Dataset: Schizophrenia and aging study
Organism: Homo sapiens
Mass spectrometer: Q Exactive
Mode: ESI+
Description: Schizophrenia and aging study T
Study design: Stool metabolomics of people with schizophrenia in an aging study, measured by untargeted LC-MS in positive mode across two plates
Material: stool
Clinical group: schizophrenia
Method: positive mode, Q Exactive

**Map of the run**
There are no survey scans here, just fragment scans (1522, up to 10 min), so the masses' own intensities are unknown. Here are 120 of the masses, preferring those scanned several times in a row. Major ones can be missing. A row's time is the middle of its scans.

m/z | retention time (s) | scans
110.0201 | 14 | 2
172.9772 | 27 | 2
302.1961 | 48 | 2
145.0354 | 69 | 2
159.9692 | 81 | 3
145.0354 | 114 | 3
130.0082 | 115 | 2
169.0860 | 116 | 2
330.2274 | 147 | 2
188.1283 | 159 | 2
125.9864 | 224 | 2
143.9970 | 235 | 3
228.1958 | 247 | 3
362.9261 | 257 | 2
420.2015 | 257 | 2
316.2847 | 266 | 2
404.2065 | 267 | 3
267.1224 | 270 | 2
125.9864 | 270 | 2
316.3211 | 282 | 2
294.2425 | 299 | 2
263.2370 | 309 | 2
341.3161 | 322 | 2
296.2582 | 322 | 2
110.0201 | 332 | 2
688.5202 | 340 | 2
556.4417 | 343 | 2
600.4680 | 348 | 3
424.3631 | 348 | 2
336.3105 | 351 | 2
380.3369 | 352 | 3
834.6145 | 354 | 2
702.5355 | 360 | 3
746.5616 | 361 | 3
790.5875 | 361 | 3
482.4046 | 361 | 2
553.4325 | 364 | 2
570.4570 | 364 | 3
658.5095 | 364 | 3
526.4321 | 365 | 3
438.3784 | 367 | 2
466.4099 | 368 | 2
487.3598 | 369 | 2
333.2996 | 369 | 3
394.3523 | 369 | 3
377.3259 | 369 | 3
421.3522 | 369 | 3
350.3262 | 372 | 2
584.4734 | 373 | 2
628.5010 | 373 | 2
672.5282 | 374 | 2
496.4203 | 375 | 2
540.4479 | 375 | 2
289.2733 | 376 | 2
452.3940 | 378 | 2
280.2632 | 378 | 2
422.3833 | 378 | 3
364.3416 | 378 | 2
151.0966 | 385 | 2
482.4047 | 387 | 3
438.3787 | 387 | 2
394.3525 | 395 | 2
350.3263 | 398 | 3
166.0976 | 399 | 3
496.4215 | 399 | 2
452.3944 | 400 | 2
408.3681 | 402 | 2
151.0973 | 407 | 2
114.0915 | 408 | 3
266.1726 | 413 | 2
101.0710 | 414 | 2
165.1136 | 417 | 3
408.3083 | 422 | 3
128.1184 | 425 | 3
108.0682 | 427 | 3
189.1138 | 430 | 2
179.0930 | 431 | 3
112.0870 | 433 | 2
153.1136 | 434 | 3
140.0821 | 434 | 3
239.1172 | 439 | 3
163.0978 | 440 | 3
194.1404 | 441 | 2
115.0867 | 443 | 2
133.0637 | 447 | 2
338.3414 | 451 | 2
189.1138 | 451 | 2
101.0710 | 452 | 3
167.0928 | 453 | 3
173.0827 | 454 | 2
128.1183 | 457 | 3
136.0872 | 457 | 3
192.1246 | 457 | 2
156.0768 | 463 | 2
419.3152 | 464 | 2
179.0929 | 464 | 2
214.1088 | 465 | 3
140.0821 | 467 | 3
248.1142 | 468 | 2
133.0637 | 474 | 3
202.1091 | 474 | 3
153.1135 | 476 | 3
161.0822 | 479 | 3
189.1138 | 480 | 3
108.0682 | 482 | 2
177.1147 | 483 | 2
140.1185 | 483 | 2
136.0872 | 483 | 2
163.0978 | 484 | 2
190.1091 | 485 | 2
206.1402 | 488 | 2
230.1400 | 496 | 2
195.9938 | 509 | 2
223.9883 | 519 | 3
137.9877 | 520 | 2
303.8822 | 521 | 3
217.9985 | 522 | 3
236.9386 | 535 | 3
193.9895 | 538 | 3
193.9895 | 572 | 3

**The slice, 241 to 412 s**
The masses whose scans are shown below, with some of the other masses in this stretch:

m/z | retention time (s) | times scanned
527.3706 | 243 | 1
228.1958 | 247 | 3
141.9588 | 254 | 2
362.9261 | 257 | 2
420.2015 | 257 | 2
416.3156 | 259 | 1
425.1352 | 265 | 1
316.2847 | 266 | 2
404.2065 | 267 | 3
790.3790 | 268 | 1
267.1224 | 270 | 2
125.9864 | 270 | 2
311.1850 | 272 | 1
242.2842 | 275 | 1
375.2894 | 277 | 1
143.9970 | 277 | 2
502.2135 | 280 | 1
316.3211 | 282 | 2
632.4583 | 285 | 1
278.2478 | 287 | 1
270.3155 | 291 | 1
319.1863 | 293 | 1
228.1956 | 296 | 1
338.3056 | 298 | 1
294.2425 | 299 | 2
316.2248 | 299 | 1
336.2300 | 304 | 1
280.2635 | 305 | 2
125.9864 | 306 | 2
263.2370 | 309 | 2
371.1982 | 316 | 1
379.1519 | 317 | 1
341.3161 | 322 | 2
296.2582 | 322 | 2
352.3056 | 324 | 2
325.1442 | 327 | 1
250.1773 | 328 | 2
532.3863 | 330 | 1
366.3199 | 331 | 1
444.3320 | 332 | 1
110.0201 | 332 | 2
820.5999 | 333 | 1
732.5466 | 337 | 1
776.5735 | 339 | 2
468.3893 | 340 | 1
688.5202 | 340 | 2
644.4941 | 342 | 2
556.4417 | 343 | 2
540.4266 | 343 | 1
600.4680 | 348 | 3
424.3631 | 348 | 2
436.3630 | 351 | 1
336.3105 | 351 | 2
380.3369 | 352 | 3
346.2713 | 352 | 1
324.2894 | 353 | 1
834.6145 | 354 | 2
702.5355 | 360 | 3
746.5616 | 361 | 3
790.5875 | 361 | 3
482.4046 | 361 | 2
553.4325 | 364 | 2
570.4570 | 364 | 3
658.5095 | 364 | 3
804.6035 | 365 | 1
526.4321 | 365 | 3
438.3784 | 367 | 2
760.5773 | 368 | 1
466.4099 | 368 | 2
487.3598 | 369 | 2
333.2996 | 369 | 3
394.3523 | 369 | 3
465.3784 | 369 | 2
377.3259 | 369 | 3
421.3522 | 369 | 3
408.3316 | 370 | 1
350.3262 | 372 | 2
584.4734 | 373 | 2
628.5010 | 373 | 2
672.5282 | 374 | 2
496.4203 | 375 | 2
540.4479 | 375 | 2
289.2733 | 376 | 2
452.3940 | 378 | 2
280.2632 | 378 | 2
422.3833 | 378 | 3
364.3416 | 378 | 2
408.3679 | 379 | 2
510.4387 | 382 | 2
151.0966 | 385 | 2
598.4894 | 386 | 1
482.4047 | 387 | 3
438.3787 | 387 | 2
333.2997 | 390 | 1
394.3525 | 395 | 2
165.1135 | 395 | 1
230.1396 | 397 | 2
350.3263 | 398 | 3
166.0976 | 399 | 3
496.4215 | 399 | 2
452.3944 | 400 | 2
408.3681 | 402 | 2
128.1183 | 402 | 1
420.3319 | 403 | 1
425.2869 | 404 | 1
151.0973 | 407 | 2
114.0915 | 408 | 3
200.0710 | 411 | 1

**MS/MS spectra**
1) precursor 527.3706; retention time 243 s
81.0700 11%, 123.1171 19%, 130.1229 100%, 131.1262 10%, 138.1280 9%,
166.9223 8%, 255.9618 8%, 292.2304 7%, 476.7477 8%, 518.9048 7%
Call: Low-mass fragments fit 138.1280 C9H16N+, 130.1229 C7H16NO+, 123.1171 C9H15+, 81.0700 C6H9+. No confident formula. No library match.

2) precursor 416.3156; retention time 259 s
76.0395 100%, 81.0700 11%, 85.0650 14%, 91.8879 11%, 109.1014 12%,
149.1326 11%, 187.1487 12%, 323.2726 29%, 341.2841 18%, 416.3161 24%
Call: Likely Glycolithocholic acid, CC(CCC(=O)NCC(=O)O)C1CCC2C3CCC4CC(O)CCC4(C)C3CCC12C (C26H43NO4, [M+H-H2O]+). (p = 0.76). Class: Steroids and steroid derivatives.
Chance of each structure for C26H43NO4 [M+H-H2O]+:
  0.76 Glycolithocholic acid, CC(CCC(=O)NCC(=O)O)C1CCC2C3CCC4CC(O)CCC4(C)C3CCC12C
  0.24 something else
Annotated peaks:
  76.0395 C2H6NO2+
  81.0700 C6H9+
  85.0650 C5H9O+
  109.1014 C8H13+
  149.1326 C11H17+
  187.1487 C14H19+
  323.2726 C24H35+
  341.2841 C24H37O+
  416.3161 precursor

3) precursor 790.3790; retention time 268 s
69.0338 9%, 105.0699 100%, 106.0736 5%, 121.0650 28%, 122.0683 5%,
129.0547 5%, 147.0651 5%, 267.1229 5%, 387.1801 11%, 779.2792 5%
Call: Best ion formula, uncertain: C44H56NO12+. This ion alone may not settle the call. (p = 0.75).
Annotated peaks:
  69.0338 C4H5O+
  105.0699 C8H9+
  121.0650 C8H9O+
  129.0547 C6H9O3+
  147.0651 C6H11O4+
  267.1229 C14H19O5+
  387.1801 C22H27O6+

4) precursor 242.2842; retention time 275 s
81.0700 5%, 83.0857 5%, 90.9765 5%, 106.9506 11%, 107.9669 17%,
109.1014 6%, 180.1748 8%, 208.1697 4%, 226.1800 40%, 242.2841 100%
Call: Best ion formula, uncertain: C16H36N+.

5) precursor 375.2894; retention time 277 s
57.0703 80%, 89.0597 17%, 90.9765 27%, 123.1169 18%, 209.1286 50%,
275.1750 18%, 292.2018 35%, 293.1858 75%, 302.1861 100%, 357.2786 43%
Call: Best ion formula, uncertain: C24H39O3+.

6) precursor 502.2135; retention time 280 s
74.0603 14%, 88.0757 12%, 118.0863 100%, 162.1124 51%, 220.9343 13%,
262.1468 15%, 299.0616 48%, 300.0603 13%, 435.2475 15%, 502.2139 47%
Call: Low-mass fragments fit 162.1124 C7H16NO3+, 118.0863 C5H12NO2+, 88.0757 C4H10NO+, 74.0603 C3H8NO+. No confident formula. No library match.

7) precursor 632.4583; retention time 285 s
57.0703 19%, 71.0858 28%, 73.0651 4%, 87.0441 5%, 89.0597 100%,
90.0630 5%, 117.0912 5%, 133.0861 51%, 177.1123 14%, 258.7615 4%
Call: Ion C30H66NO12+, likely [M+NH4]+ of C30H62O12; structure open. (p = 0.96). Class: Organooxygen compounds.
Chance of each structure for C30H62O12 [M+NH4]+:
  0.43 CCCCCCCCOCCOCCOCCOCCOCCOCCOCCOCCOCCOCCOCCO
  0.57 something else
Annotated peaks:
  57.0703 C4H9+
  71.0858 C5H11+
  73.0651 C4H9O+
  87.0441 C4H7O2+
  89.0597 C4H9O2+
  117.0912 C6H13O2+
  133.0861 C6H13O3+
  177.1123 C8H17O4+

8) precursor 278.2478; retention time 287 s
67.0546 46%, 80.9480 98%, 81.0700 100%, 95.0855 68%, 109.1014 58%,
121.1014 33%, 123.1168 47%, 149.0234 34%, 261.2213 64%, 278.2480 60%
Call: Composition C18H32NO+; not identified further. (p = 0.96).
Annotated peaks:
  67.0546 C5H7+
  81.0700 C6H9+
  95.0855 C7H11+
  109.1014 C8H13+
  121.1014 C9H13+
  123.1168 C9H15+
  261.2213 C18H29O+
  278.2480 precursor

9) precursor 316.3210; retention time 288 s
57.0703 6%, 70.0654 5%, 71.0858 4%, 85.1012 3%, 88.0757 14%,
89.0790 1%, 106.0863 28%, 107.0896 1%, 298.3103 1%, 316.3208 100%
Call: Composition C19H42NO2+; not identified further. (p = 1.00).
Annotated peaks:
  57.0703 C4H9+
  71.0858 C5H11+
  85.1012 C6H13+
  316.3208 precursor

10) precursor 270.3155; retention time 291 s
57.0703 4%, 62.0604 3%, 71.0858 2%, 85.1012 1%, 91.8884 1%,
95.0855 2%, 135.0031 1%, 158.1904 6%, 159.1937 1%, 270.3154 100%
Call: Composition C18H40N+; not identified further. (p = 0.99). Class: Organonitrogen compounds.
Annotated peaks:
  57.0703 C4H9+
  71.0858 C5H11+
  85.1012 C6H13+
  158.1904 C10H24N+
  270.3154 precursor

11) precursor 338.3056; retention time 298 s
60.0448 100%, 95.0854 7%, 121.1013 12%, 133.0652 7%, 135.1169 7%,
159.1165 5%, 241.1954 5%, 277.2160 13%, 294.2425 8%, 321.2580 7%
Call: Best ion formula, uncertain: C21H40NO2+. (p = 0.55).
Annotated peaks:
  60.0448 C2H6NO+
  95.0854 C7H11+
  121.1013 C9H13+
  133.0652 C9H9O+
  135.1169 C10H15+
  159.1165 C12H15+
  294.2425 C18H32NO2+

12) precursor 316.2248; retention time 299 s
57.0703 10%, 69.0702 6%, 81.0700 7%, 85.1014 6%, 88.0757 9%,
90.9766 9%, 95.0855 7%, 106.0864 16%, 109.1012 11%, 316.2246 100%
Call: Composition C18H31NNaO2+; not identified further. This ion alone may not settle the call. (p = 0.98).
Annotated peaks:
  57.0703 C4H9+
  69.0702 C5H9+
  81.0700 C6H9+
  85.1014 C6H13+
  88.0757 C4H10NO+
  95.0855 C7H11+
  106.0864 C4H12NO2+
  109.1012 C8H13+
  316.2246 precursor

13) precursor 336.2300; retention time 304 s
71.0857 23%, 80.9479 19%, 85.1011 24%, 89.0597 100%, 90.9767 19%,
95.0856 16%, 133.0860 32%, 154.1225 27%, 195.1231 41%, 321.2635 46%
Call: Low-mass fragments fit 154.1225 C9H16NO+, 133.0860 C6H13O3+, 95.0856 C7H11+, 89.0597 C4H9O2+, 85.1011 C6H13+, 71.0857 C5H11+. Possible markers: 133.0860 (polyethylene glycol unit), 89.0597 (polyethylene glycol unit). No confident formula. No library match.

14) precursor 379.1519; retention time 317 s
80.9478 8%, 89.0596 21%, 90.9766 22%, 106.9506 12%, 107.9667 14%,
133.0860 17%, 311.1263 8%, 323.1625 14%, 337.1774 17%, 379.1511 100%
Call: Best ion formula, uncertain: C21H24NaO5+. This scan alone may not settle the call.

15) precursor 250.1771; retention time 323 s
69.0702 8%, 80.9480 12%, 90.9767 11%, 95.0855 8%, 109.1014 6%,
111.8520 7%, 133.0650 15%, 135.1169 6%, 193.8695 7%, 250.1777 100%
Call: Best ion formula, uncertain: C13H25NNaO2+. This ion alone may not settle the call.

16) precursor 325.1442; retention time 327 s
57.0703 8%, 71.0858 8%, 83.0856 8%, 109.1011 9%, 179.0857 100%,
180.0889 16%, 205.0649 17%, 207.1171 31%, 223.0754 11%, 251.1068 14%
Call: Ion C20H21O4+, likely [M+H]+ of C20H20O4; structure open. (p = 0.93).
Chance of each structure for C20H20O4 [M+H]+:
  0.07 ethyl 9-(2-ethoxy-2-oxoethyl)fluorene-9-carboxylate, CCOC(=O)CC1(C(=O)OCC)c2ccccc2-c2ccccc21
  0.06 CCOC(=O)C1(C(=O)OCC)Cc2ccccc2-c2ccccc21 (in silico)
  0.87 something else
Annotated peaks:
  57.0703 C4H9+
  71.0858 C5H11+
  83.0856 C6H11+
  109.1011 C8H13+
  179.0857 C14H11+
  205.0649 C15H9O+
  207.1171 C16H15+
  223.0754 C15H11O2+
  251.1068 C17H15O2+

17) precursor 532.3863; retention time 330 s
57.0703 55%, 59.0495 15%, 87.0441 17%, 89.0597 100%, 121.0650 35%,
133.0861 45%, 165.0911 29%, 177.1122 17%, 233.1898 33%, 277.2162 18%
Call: Likely CC(C)(C)CC(C)(C)c1ccc(OCCOCCOCCOCCOCCOCCOCCO)cc1 (C28H50O8, [M+NH4]+). (p = 0.76). Class: Benzene and substituted derivatives.
Chance of each structure for C28H50O8 [M+NH4]+:
  0.76 CC(C)(C)CC(C)(C)c1ccc(OCCOCCOCCOCCOCCOCCOCCO)cc1
  0.24 something else
Annotated peaks:
  57.0703 C4H9+ from *C(C)(C)C
  59.0495 C3H7O+
  87.0441 C4H7O2+
  121.0650 C8H9O+
  165.0911 C10H13O2+
  233.1898 C16H25O+ from *CCOc1ccc(C(C)(C)CC(C)(C)C)cc1
  277.2162 C18H29O2+ from *CCOCCOc1ccc(C(C)(C)CC(C)(C)C)cc1

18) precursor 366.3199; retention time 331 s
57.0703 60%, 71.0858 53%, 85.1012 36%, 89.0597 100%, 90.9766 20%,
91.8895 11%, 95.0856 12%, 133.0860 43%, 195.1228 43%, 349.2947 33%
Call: Mass differences fit NH3 to 349.2947. Low-mass fragments fit 133.0860 C6H13O3+, 95.0856 C7H11+, 89.0597 C4H9O2+, 85.1012 C6H13+, 71.0858 C5H11+, 57.0703 C4H9+. Possible markers: 133.0860 (polyethylene glycol unit), 89.0597 (polyethylene glycol unit). No confident formula. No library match.

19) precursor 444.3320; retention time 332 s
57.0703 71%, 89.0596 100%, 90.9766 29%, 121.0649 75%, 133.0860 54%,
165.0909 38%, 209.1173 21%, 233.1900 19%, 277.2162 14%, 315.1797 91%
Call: Likely CC(C)(C)CC(C)(C)c1ccc(OCCOCCOCCOCCOCCO)cc1 (C24H42O6, [M+NH4]+). (p = 0.75). Class: Benzene and substituted derivatives.
Chance of each structure for C24H42O6 [M+NH4]+:
  0.75 CC(C)(C)CC(C)(C)c1ccc(OCCOCCOCCOCCOCCO)cc1
  0.25 something else
Annotated peaks:
  57.0703 C4H9+ from *C(C)(C)C
  121.0649 C8H9O+
  165.0909 C10H13O2+
  209.1173 C12H17O3+
  233.1900 C16H25O+ from *CCOc1ccc(C(C)(C)CC(C)(C)C)cc1
  315.1797 C16H27O6+ from *c1ccc(OCCOCCOCCOCCOCCO)cc1

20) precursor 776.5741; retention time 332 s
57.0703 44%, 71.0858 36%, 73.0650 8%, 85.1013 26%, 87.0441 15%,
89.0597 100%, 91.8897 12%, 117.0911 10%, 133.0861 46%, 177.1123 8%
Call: Ion C38H82NO14+, likely [M+NH4]+ of C38H78O14; structure open. (p = 0.91). Class: Organooxygen compounds.
Chance of each structure for C38H78O14 [M+NH4]+:
  0.47 CCCCCCCCCCCCOCCOCCOCCOCCOCCOCCOCCOCCOCCOCCOCCOCCOCCO
  0.53 something else
Annotated peaks:
  57.0703 C4H9+
  71.0858 C5H11+
  73.0650 C4H9O+
  85.1013 C6H13+
  87.0441 C4H7O2+
  89.0597 C4H9O2+
  117.0911 C6H13O2+
  133.0861 C6H13O3+
  177.1123 C8H17O4+

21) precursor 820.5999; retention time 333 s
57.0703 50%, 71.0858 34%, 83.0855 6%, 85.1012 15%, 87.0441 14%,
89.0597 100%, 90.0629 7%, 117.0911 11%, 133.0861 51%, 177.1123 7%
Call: Ion C40H86NO15+, likely [M+NH4]+ of C40H82O15; structure open. (p = 0.86).
Annotated peaks:
  57.0703 C4H9+
  71.0858 C5H11+
  83.0855 C6H11+
  85.1012 C6H13+
  87.0441 C4H7O2+
  89.0597 C4H9O2+
  117.0911 C6H13O2+
  133.0861 C6H13O3+
  177.1123 C8H17O4+

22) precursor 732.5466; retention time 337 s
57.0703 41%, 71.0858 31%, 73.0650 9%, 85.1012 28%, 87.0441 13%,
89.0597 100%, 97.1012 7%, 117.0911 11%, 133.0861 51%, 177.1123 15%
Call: Ion C36H78NO13+, likely [M+NH4]+ of C36H74O13; structure open. (p = 0.91). Class: Organooxygen compounds.
Chance of each structure for C36H74O13 [M+NH4]+:
  0.46 CCCCCCCCCCCCOCCOCCOCCOCCOCCOCCOCCOCCOCCOCCOCCOCCO
  0.54 something else
Annotated peaks:
  57.0703 C4H9+
  71.0858 C5H11+
  73.0650 C4H9O+
  85.1012 C6H13+
  87.0441 C4H7O2+
  89.0597 C4H9O2+
  97.1012 C7H13+
  117.0911 C6H13O2+
  133.0861 C6H13O3+
  177.1123 C8H17O4+

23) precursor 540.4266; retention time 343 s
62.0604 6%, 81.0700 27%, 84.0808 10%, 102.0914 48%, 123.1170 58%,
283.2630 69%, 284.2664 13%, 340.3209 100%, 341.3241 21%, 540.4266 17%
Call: Ion C31H58NO6+, likely [M+H]+ of C31H57NO6; structure open. (p = 0.93). Class: Fatty Acyls.
Chance of each structure for C31H57NO6 [M+H]+:
  0.23 CCCCCCCCCCCCCCCC(=O)OCCN1C(C)(C)CC(OC(=O)CCC(=O)O)CC1(C)C (in silico)
  0.77 something else
Annotated peaks:
  62.0604 C2H8NO+
  81.0700 C6H9+
  84.0808 C5H10N+
  102.0914 C5H12NO+
  123.1170 C9H15+
  283.2630 C18H35O2+
  340.3209 C21H42NO2+
  540.4266 precursor

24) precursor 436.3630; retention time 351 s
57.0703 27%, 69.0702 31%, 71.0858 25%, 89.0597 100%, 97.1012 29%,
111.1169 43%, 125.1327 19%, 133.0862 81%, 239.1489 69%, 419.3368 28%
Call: Ion C23H50NO6+, likely [M+NH4]+ of C23H46O6; structure open. (p = 0.95). Class: Organooxygen compounds.
Chance of each structure for C23H46O6 [M+NH4]+:
  0.07 CCCCCCCCCCCC1COCCOCCOCCOCCOCCO1 (in silico)
  0.05 CCCCCCCCCCCC=COCCOCCOCCOCCOCCO (in silico)
  0.88 something else
Annotated peaks:
  57.0703 C4H9+
  69.0702 C5H9+
  71.0858 C5H11+
  97.1012 C7H13+
  111.1169 C8H15+
  125.1327 C9H17+
  239.1489 C10H23O6+
  419.3368 C23H47O6+

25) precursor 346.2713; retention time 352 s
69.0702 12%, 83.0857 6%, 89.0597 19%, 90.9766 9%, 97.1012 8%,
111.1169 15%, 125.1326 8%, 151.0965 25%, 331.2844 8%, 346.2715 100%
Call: Composition C20H37NNaO2+; not identified further. This ion alone may not settle the call. (p = 0.94).
Annotated peaks:
  69.0702 C5H9+
  83.0857 C6H11+
  97.1012 C7H13+
  111.1169 C8H15+
  125.1326 C9H17+
  346.2715 precursor

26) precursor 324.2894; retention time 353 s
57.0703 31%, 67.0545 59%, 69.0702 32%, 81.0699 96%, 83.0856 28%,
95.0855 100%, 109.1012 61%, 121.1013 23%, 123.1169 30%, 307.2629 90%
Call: Composition C20H38NO2+; not identified further. (p = 1.00).
Annotated peaks:
  57.0703 C4H9+
  67.0545 C5H7+
  69.0702 C5H9+
  81.0699 C6H9+
  83.0856 C6H11+
  95.0855 C7H11+
  109.1012 C8H13+
  121.1013 C9H13+
  123.1169 C9H15+
  307.2629 C20H35O2+

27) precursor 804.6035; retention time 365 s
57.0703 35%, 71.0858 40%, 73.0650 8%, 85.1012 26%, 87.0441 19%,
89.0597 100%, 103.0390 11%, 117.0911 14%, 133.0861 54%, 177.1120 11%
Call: Tentatively CCCCCCCCCCCCCCOCCOCCOCCOCCOCCOCCOCCOCCOCCOCCOCCOCCOCCO or a related isomer (C40H82O14, [M+NH4]+). (p = 0.50). Class: Organooxygen compounds.
Annotated peaks:
  57.0703 C4H9+
  71.0858 C5H11+
  73.0650 C4H9O+
  85.1012 C6H13+
  87.0441 C4H7O2+
  89.0597 C4H9O2+
  103.0390 C4H7O3+
  117.0911 C6H13O2+
  133.0861 C6H13O3+
  177.1120 C8H17O4+

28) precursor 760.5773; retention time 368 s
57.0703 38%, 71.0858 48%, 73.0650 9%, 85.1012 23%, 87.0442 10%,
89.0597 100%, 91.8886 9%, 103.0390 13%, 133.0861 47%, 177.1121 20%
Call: Tentatively CCCCCCCCCCCCCCOCCOCCOCCOCCOCCOCCOCCOCCOCCOCCOCCOCCO or a related isomer (C38H78O13, [M+NH4]+). (p = 0.51). Class: Organooxygen compounds.
Annotated peaks:
  57.0703 C4H9+
  71.0858 C5H11+
  73.0650 C4H9O+
  85.1012 C6H13+
  87.0442 C4H7O2+
  89.0597 C4H9O2+
  103.0390 C4H7O3+
  133.0861 C6H13O3+
  177.1121 C8H17O4+

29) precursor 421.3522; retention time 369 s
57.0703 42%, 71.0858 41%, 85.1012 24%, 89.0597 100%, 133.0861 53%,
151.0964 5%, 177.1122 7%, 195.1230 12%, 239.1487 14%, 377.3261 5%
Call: Ion C23H49O6+, likely [M+H]+ of C23H48O6; structure open. (p = 0.99). Class: Organooxygen compounds.
Chance of each structure for C23H48O6 [M+H]+:
  0.48 2-[2-[2-[2-(2-tridecoxyethoxy)ethoxy]ethoxy]ethoxy]ethanol, CCCCCCCCCCCCCOCCOCCOCCOCCOCCO
  0.52 something else
Annotated peaks:
  57.0703 C4H9+
  71.0858 C5H11+
  85.1012 C6H13+
  151.0964 C6H15O4+
  195.1230 C8H19O5+
  239.1487 C10H23O6+
  377.3261 C21H45O5+

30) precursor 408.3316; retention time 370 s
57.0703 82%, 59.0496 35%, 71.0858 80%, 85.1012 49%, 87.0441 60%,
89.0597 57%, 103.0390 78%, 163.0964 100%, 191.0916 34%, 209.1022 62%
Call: Ion C21H46NO6+, likely [M+NH4]+ of C21H42O6; structure open. (p = 0.98). Class: Carboxylic acids and derivatives.
Annotated peaks:
  57.0703 C4H9+
  59.0496 C3H7O+
  71.0858 C5H11+
  85.1012 C6H13+
  87.0441 C4H7O2+
  103.0390 C4H7O3+
  163.0964 C7H15O4+
  191.0916 C8H15O5+
  209.1022 C8H17O6+

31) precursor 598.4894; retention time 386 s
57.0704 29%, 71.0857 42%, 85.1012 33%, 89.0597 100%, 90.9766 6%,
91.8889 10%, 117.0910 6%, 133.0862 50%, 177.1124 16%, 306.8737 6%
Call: Tentatively CCCCCCCCCCCCCCCOCCOCCOCCOCCOCCOCCOCCOCCO or a related isomer (C31H64O9, [M+NH4]+). (p = 0.61). Class: Organooxygen compounds.
Annotated peaks:
  57.0704 C4H9+
  71.0857 C5H11+
  85.1012 C6H13+
  117.0910 C6H13O2+

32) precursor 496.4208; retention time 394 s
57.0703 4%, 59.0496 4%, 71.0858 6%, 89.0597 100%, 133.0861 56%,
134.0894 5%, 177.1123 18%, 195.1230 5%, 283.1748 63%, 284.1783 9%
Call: Ion C26H58NO7+, likely [M+NH4]+ of C26H54O7; structure open. (p = 0.90). Class: Organooxygen compounds.
Annotated peaks:
  57.0703 C4H9+
  71.0858 C5H11+
  195.1230 C8H19O5+
  283.1748 C12H27O7+

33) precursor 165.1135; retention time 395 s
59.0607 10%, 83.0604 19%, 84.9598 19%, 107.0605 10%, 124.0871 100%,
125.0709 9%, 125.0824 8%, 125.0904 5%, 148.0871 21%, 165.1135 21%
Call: Composition C8H13N4+; not identified further. (p = 1.00).
Annotated peaks:
  59.0607 C2H7N2+
  83.0604 C4H7N2+
  107.0605 C6H7N2+
  124.0871 C6H10N3+
  125.0824 C5H9N4+
  148.0871 C8H10N3+
  165.1135 precursor

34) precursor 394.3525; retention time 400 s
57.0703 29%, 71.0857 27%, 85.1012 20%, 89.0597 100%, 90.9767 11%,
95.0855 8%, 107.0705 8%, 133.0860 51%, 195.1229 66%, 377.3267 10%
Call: Ion C21H48NO5+, likely [M+NH4]+ of C21H44O5; structure open. (p = 0.97). Class: Organooxygen compounds.
Annotated peaks:
  57.0703 C4H9+
  71.0857 C5H11+
  85.1012 C6H13+
  95.0855 C7H11+
  107.0705 C4H11O3+
  195.1229 C8H19O5+
  377.3267 C21H45O5+

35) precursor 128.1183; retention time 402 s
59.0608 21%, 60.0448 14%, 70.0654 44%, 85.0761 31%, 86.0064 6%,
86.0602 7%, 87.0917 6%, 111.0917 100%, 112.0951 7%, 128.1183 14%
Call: Composition C6H14N3+; not identified further. (p = 1.00).
Chance of each structure for C6H13N3 [M+H]+:
  0.10 2-(2-methyl-4,5-dihydroimidazol-1-yl)ethanamine, CC1=NCCN1CCN
  0.90 something else
Annotated peaks:
  59.0608 C2H7N2+
  70.0654 C4H8N+
  85.0761 C4H9N2+
  87.0917 C4H11N2+
  111.0917 C6H11N2+
  128.1183 precursor

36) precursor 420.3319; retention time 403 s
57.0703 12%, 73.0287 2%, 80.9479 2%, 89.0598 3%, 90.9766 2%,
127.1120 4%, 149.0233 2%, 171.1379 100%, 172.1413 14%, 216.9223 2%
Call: Likely Triethylene glycol bis(2-ethylhexanoate), CCCCC(CC)C(=O)OCCOCCOCCOC(=O)C(CC)CCCC (C22H42O6, [M+NH4]+). (p = 0.75).
Chance of each structure for C22H42O6 [M+NH4]+:
  0.75 Triethylene glycol bis(2-ethylhexanoate), CCCCC(CC)C(=O)OCCOCCOCCOC(=O)C(CC)CCCC
  0.25 something else
Annotated peaks:
  57.0703 C4H9+ from *CCCC
  127.1120 C8H15O+ from *C(=O)C(CC)CCCC
  171.1379 C10H19O2+ from *CCOC(=O)C(CC)CCCC

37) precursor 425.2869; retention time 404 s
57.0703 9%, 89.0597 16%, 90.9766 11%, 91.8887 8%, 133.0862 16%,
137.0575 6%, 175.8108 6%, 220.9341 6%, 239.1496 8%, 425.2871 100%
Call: Comes out with scan 36, and together they fit one molecule, C22H42O6, as [M+NH4]+ there and [M+Na]+ here. Likely Triethylene glycol bis(2-ethylhexanoate), CCCCC(CC)C(=O)OCCOCCOCCOC(=O)C(CC)CCCC (C22H42O6, [M+Na]+). This ion alone may not settle the call. (p = 0.80).
Annotated peaks:
  57.0703 C4H9+ from *CCCC
  137.0575 C6H10NaO2+
  239.1496 C10H23O6+
  425.2871 precursor

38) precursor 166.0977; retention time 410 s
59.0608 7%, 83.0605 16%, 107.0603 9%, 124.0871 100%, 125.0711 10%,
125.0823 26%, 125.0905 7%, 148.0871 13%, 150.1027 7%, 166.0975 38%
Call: Ion C8H12N3O+, likely [M+H]+ of C8H11N3O; structure open. (p = 0.89).
Chance of each structure for C8H11N3O [M+H]+:
  0.09 N-(2,5-dimethylpyrimidin-4-yl)acetamide, CC(=O)Nc1nc(C)ncc1C (in silico)
  0.04 CC(=O)Nc1cnc(C)nc1C (in silico)
  0.04 CC(=O)Nc1nc(C)cnc1C (in silico)
  0.83 something else
Annotated peaks:
  59.0608 C2H7N2+
  83.0605 C4H7N2+
  107.0603 C6H7N2+
  124.0871 C6H10N3+
  125.0711 C6H9N2O+
  148.0871 C8H10N3+
  166.0975 precursor

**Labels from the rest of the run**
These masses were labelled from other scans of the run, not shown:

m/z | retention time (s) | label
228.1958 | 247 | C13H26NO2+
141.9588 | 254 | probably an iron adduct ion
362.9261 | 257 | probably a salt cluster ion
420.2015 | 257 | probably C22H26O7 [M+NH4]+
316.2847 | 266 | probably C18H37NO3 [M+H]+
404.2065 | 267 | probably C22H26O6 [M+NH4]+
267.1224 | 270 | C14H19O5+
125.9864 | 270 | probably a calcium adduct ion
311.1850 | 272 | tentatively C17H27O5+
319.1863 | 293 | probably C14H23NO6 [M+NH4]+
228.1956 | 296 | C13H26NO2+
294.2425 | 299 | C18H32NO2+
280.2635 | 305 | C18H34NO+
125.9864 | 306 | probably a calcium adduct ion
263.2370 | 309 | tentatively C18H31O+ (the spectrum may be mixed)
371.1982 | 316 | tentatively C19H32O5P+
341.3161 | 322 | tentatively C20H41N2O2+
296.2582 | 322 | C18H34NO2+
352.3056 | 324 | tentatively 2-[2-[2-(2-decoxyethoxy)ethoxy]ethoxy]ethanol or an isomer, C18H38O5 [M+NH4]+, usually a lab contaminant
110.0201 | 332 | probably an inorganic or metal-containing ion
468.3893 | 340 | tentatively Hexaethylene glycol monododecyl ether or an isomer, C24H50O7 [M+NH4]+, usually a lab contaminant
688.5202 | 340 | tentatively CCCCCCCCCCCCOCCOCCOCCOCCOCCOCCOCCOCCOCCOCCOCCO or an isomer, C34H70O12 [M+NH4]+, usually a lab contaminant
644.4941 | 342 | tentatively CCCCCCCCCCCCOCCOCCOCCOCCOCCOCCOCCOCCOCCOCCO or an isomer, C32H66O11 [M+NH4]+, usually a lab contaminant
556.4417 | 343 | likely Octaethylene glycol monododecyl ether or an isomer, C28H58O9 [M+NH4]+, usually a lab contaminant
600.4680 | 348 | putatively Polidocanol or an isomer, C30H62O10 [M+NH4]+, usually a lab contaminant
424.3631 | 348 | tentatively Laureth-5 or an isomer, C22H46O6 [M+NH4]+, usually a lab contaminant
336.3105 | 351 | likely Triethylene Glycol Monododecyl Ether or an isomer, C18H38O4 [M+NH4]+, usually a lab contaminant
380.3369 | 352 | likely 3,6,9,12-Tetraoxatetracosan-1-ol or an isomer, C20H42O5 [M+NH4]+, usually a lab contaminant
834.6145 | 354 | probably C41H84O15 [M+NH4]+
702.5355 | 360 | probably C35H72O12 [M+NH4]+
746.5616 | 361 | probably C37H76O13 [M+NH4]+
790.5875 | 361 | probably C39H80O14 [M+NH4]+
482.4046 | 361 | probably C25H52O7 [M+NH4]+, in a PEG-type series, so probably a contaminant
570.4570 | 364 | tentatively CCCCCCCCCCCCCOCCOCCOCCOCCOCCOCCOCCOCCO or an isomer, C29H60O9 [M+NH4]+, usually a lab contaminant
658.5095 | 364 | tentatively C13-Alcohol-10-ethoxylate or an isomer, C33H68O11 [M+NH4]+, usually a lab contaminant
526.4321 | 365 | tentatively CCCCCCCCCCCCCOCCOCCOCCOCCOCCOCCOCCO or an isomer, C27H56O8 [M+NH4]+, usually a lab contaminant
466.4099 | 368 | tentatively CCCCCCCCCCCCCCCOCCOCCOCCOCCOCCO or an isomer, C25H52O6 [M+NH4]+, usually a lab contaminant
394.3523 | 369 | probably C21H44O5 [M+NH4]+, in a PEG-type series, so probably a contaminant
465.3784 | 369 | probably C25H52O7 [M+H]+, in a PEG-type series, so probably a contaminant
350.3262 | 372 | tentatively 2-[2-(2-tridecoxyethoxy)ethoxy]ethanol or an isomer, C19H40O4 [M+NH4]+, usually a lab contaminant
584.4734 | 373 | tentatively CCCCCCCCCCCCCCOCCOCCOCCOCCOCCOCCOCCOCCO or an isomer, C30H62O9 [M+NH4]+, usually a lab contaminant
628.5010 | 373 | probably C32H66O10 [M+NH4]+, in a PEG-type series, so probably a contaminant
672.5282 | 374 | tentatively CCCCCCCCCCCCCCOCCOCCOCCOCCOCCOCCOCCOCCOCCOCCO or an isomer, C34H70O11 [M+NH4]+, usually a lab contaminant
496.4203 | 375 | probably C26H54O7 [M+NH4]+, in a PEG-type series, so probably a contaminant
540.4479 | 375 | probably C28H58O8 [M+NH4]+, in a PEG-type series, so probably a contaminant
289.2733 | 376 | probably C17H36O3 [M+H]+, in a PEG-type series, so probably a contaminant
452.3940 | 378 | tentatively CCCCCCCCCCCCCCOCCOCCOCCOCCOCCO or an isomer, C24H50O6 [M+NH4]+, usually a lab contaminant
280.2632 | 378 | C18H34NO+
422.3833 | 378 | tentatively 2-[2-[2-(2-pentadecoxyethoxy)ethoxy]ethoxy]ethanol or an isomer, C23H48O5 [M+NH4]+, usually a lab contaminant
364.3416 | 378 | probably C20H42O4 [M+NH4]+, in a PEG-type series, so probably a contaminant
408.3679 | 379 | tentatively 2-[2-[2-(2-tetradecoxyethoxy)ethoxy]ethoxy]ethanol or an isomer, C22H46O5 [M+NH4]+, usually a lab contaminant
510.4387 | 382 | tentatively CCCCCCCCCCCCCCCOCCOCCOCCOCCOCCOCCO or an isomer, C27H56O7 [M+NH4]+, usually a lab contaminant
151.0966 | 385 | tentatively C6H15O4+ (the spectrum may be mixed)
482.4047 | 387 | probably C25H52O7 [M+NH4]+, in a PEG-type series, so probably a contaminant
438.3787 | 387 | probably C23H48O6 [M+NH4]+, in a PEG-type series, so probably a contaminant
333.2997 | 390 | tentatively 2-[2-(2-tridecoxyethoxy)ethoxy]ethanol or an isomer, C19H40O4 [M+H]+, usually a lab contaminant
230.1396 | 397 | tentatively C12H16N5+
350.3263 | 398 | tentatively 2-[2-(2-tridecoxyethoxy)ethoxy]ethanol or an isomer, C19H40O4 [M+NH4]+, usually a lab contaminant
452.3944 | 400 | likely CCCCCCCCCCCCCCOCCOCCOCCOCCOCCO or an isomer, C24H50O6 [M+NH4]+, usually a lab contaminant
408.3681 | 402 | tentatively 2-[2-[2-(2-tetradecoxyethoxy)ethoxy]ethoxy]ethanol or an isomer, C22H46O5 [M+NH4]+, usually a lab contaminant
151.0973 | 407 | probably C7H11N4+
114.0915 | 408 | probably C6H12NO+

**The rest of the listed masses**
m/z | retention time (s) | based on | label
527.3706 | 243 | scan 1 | not assigned
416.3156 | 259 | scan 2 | likely Glycolithocholic acid, C26H43NO4 [M+H-H2O]+
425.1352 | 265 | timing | probably [M+K]+ of the molecule that gives 404.2065 (C22H26O6)
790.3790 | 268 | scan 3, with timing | probably [2M+NH4]+ of the molecule that gives 404.2065 (C22H26O6)
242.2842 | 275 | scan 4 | tentatively C16H36N+
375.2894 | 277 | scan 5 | tentatively C24H39O3+
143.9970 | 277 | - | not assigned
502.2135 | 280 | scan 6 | not assigned
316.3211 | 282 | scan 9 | C19H42NO2+
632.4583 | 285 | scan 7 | probably C30H62O12 [M+NH4]+, in a PEG-type series, so probably a contaminant
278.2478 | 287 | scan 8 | C18H32NO+
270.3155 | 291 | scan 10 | C18H40N+
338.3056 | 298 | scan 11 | tentatively C21H40NO2+
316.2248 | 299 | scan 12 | probably C18H31NNaO2+
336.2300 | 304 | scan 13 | not assigned
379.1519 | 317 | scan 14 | tentatively C21H24NaO5+
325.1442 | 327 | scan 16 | probably C20H20O4 [M+H]+
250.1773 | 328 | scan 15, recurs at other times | tentatively C13H25NNaO2+ (perhaps background, or a peak's tail)
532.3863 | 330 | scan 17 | likely CC(C)(C)CC(C)(C)c1ccc(OCCOCCOCCOCCOCCOCCOCCO)cc1, C28H50O8 [M+NH4]+, usually a lab contaminant
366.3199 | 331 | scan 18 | not assigned
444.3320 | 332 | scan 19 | likely CC(C)(C)CC(C)(C)c1ccc(OCCOCCOCCOCCOCCO)cc1, C24H42O6 [M+NH4]+, usually a lab contaminant
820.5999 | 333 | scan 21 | probably C40H82O15 [M+NH4]+, in a PEG-type series, so probably a contaminant
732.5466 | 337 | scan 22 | probably C36H74O13 [M+NH4]+, in a PEG-type series, so probably a contaminant
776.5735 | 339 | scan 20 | probably C38H78O14 [M+NH4]+, in a PEG-type series, so probably a contaminant
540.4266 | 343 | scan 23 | probably C31H57NO6 [M+H]+
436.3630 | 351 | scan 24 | probably C23H46O6 [M+NH4]+
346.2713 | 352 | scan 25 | probably C20H37NNaO2+
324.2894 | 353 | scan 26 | C20H38NO2+
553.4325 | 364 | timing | probably [M+H]+ of the molecule that gives 570.4570 (tentatively CCCCCCCCCCCCCOCCOCCOCCOCCOCCOCCOCCOCCO or an isomer), usually a lab contaminant
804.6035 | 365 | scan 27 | tentatively CCCCCCCCCCCCCCOCCOCCOCCOCCOCCOCCOCCOCCOCCOCCOCCOCCOCCO or an isomer, C40H82O14 [M+NH4]+, usually a lab contaminant
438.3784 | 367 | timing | probably [M+NH4]+ of the molecule that gives 421.3522 (C23H48O6), in a PEG-type series, so probably a contaminant
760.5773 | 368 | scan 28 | tentatively CCCCCCCCCCCCCCOCCOCCOCCOCCOCCOCCOCCOCCOCCOCCOCCOCCO or an isomer, C38H78O13 [M+NH4]+, usually a lab contaminant
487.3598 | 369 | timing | probably [M+Na]+ of the molecule that gives 465.3784 (C25H52O7), in a PEG-type series, so probably a contaminant
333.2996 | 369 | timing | probably [M+H]+ of the molecule that gives 350.3262 (tentatively 2-[2-(2-tridecoxyethoxy)ethoxy]ethanol or an isomer), usually a lab contaminant
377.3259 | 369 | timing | probably [M+H]+ of the molecule that gives 394.3523 (C21H44O5), in a PEG-type series, so probably a contaminant
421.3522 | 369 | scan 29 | probably C23H48O6 [M+H]+, in a PEG-type series, so probably a contaminant
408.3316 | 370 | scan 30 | probably C21H42O6 [M+NH4]+
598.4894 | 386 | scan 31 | tentatively CCCCCCCCCCCCCCCOCCOCCOCCOCCOCCOCCOCCOCCO or an isomer, C31H64O9 [M+NH4]+, usually a lab contaminant
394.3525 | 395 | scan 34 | probably C21H44O5 [M+NH4]+, in a PEG-type series, so probably a contaminant
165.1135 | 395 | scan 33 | C8H13N4+
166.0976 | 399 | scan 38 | probably C8H11N3O [M+H]+
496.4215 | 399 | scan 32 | probably C26H54O7 [M+NH4]+, in a PEG-type series, so probably a contaminant
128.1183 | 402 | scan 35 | C6H14N3+
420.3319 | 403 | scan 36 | likely Triethylene glycol bis(2-ethylhexanoate), C22H42O6 [M+NH4]+, usually a lab contaminant
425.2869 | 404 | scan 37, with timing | probably [M+Na]+ of the molecule that gives 420.3319 (likely Triethylene glycol bis(2-ethylhexanoate)), usually a lab contaminant
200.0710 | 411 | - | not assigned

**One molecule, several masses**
- At 267 s, 3 masses probably come from one molecule, C22H26O6: 404.2065 [M+NH4]+, 425.1352 [M+K]+ and 790.3790 [2M+NH4]+.
- At 364 s, 2 masses probably come from one molecule, tentatively CCCCCCCCCCCCCOCCOCCOCCOCCOCCOCCOCCOCCO or an isomer (C29H60O9), usually a lab contaminant: 570.4570 [M+NH4]+ and 553.4325 [M+H]+.
- At 369 s, 2 masses probably come from one molecule, C21H44O5, in a PEG-type series, so probably a contaminant: 394.3523 [M+NH4]+ and 377.3259 [M+H]+.
- At 369 s, 2 masses probably come from one molecule, C25H52O7, in a PEG-type series, so probably a contaminant: 465.3784 [M+H]+ and 487.3598 [M+Na]+.
- At 369 s, 2 masses probably come from one molecule, C23H48O6, in a PEG-type series, so probably a contaminant: 421.3522 [M+H]+ and 438.3784 [M+NH4]+.
- At 372 s, 2 masses probably come from one molecule, tentatively 2-[2-(2-tridecoxyethoxy)ethoxy]ethanol or an isomer (C19H40O4), usually a lab contaminant: 350.3262 [M+NH4]+ and 333.2996 [M+H]+.
- At 403 s, 2 masses probably come from one molecule, likely Triethylene glycol bis(2-ethylhexanoate) (C22H42O6), usually a lab contaminant: 420.3319 [M+NH4]+ and 425.2869 [M+Na]+.